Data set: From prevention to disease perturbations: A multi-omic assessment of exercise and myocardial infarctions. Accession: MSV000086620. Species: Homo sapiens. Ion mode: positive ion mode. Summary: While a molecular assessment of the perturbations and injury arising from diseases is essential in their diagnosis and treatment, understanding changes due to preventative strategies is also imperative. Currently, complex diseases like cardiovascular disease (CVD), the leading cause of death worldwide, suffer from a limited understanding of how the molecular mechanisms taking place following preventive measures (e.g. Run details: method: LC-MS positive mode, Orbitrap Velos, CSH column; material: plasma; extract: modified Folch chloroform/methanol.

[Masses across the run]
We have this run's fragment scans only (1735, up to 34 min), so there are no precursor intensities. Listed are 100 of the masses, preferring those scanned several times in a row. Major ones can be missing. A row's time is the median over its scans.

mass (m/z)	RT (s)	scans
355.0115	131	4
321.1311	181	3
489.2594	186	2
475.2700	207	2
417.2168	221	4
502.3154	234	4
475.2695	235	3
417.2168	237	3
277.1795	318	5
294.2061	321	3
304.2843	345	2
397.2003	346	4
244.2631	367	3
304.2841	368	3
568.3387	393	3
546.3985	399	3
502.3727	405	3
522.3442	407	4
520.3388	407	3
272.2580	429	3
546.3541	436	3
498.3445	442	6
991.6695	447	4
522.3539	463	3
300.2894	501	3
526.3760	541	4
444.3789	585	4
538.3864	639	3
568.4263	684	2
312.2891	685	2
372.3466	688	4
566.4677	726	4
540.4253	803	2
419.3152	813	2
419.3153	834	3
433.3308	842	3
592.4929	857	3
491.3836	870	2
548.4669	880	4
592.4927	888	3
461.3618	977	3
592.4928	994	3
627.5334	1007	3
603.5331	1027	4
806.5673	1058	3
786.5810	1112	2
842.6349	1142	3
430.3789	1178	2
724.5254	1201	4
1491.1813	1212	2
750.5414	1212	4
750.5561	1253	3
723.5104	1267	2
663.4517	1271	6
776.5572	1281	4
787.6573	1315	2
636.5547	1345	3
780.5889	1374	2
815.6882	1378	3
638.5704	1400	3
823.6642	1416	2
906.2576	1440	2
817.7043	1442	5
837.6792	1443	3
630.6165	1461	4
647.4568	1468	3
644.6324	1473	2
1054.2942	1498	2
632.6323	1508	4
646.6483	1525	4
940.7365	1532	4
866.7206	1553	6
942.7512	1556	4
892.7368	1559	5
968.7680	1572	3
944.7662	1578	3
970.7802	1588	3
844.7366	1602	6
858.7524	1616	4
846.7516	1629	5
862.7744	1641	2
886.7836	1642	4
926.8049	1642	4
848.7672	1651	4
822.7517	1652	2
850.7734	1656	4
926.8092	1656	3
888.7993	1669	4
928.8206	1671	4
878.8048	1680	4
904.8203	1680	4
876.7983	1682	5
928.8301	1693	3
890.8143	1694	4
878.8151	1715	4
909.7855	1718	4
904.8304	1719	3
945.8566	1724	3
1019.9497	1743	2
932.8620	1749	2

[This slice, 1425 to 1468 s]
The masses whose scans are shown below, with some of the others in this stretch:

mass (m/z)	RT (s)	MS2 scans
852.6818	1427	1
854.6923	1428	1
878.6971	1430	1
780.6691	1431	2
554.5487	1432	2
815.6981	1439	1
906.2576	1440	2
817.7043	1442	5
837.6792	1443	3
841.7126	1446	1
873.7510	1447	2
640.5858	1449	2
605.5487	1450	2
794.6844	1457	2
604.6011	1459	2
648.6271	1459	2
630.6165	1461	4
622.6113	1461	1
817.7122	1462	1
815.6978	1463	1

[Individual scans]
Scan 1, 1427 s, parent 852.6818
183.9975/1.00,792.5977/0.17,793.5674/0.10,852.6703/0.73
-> Ion formula probably C50H95NO7P+. This scan alone may not settle the call. Much of the strong signal is not assigned to this ion.

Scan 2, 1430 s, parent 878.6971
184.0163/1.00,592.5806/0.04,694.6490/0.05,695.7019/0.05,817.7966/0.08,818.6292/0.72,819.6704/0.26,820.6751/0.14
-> Ion formula probably C52H97NO7P+. This scan alone may not settle the call.

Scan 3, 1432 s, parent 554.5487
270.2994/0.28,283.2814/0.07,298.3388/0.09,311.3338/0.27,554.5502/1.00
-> Ion formula probably C35H72NO3+. This scan alone may not settle the call.

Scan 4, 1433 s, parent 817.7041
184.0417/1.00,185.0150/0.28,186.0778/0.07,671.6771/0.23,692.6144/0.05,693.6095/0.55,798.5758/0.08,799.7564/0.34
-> Ion formula probably C47H96N2O6P+. The selected precursor is its M+2 isotope peak.

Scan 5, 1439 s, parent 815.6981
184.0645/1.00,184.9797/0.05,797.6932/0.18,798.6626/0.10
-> Ion formula probably C47H96N2O6P+. Estimated probability 0.85.

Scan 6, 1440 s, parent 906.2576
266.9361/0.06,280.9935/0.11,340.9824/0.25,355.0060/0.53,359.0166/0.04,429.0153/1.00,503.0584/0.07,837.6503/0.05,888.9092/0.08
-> Reads as siloxane background ion. This scan alone may not settle the call. Estimated probability 0.93.

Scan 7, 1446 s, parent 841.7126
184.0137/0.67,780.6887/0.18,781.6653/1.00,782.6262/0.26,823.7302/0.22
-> Ion formula probably C49H98N2O6P+. This scan alone may not settle the call.

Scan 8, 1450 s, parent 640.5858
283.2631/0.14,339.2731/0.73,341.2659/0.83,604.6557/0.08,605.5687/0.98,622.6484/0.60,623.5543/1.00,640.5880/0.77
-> Ion formula probably C39H78NO5+.

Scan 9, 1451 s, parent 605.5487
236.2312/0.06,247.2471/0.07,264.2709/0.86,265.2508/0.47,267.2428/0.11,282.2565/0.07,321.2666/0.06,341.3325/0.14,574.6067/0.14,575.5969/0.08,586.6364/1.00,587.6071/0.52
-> Ion formula probably C39H73O4+. Much of the strong signal is not assigned to this ion.

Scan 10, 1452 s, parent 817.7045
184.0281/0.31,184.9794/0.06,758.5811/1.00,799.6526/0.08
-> Ion formula probably C47H96N2O6P+. The selected precursor is its M+2 isotope peak.

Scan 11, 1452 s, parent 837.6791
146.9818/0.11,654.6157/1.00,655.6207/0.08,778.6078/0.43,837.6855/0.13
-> Likely the lipid SM 42:1;O2 (C47H95N2O6P, [M+Na]+). Estimated probability 0.82.
Peaks:
  146.9818: C2H5NaO4P+
  778.6078: C44H86NNaO6P+
  837.6855: C47H95N2NaO6P+ precursor

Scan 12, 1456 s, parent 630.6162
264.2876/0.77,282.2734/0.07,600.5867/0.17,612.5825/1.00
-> A weak lead: Cer 42:2;O2, C42H81NO3, [M+H-H2O]+. This scan alone may not settle the call. Estimated probability 0.63.
Peaks:
  612.5825: C42H76O2+•

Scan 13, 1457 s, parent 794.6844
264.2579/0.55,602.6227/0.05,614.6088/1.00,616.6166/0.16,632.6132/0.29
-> Ion formula probably C48H92NO7+. This scan alone may not settle the call. Estimated probability 0.85.
Peaks:
  602.6227: C41H80NO+
  614.6088: C38H80NO4+
  632.6132: C45H78N+

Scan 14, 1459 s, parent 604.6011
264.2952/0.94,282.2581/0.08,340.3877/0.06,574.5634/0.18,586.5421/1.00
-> Ion formula probably C40H78NO2+. This scan alone may not settle the call. Much of the strong signal is not assigned to this ion.

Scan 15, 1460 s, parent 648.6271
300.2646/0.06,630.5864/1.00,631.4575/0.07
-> Elutes with scan 12, and together they fit one molecule, C42H81NO3, as [M+H-H2O]+ there and [M+H]+ here. The ion is then C42H82NO3+.

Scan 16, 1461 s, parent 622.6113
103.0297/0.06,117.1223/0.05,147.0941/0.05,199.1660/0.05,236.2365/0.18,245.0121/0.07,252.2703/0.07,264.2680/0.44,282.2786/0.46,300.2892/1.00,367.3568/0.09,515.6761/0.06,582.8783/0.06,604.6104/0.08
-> [M+H]+ of Cer 40:1;O2, C40H79NO3 (rule-based lipid annotation).
Peaks:
  236.2365: C16H30N+
  264.2680: C18H34N+
  282.2786: C18H36NO+
  300.2892: C18H38NO2+
  367.3568: C24H47O2+

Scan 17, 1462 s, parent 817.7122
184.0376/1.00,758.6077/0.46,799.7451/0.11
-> C47H98N2O6P+; most likely C47H97N2O6P as [M+H]+. No structure assigned. Estimated probability 0.83. Class: Sphingolipids. This scan alone may not settle the call.
Peaks:
  184.0376: C4H11NO5P+

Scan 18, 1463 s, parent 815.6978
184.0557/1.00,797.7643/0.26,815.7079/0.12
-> Ion formula probably C47H96N2O6P+. This scan alone may not settle the call. Much of the strong signal is not assigned to this ion.

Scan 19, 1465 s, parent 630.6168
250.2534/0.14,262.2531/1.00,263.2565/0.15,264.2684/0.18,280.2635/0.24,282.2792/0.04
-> A weak lead: Cer 42:2;O2, C42H81NO3, [M+H-H2O]+. Estimated probability 0.64.
Peaks:
  250.2534: C17H32N+
  262.2531: C18H32N+
  264.2684: C18H34N+
  280.2635: C18H34NO+
  282.2792: C18H36NO+

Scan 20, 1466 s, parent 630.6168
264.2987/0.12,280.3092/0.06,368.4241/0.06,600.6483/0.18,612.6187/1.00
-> Ion formula probably C42H80NO2+. This scan alone may not settle the call. Much of the strong signal is not assigned to this ion.

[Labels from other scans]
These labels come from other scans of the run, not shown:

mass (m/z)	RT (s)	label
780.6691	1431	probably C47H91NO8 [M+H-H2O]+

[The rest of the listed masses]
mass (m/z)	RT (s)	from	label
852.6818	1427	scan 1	tentatively C50H95NO7P+ (the spectrum may be mixed)
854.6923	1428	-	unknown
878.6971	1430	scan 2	tentatively C52H97NO7P+
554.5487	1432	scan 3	tentatively C35H72NO3+
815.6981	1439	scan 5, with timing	probably [M+H]+ of the molecule that gives 837.6792 (likely SM 42:1;O2)
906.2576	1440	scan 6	probably a siloxane background ion
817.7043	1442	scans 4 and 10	perhaps an isotope peak of C47H96N2O6P+
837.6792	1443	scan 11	likely SM 42:1;O2, C47H95N2O6P [M+Na]+
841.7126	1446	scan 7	tentatively C49H98N2O6P+
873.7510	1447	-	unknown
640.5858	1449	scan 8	tentatively C39H78NO5+
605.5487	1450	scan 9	tentatively C39H73O4+ (the spectrum may be mixed)
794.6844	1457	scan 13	tentatively C48H92NO7+
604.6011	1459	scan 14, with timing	probably [M+H-H2O]+ of the molecule that gives 622.6113 (Cer 40:1;O2)
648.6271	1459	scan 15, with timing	probably [M+H]+ of the molecule that gives 630.6165 (tentatively Cer 42:2;O2)
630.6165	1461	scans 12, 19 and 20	tentatively Cer 42:2;O2, C42H81NO3 [M+H-H2O]+
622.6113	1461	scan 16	Cer 40:1;O2, C40H79NO3 [M+H]+
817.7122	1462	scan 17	probably C47H97N2O6P [M+H]+
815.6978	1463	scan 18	tentatively C47H96N2O6P+ (the spectrum may be mixed)

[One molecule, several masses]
- At 1443 s, 2 masses probably come from one molecule, likely SM 42:1;O2 (C47H95N2O6P): 837.6792 [M+Na]+ and 815.6981 [M+H]+.
- At 1461 s, 2 masses probably come from one molecule, tentatively Cer 42:2;O2 (C42H81NO3): 630.6165 [M+H-H2O]+ and 648.6271 [M+H]+.
- At 1461 s, 2 masses probably come from one molecule, Cer 40:1;O2 (C40H79NO3): 622.6113 [M+H]+ and 604.6011 [M+H-H2O]+.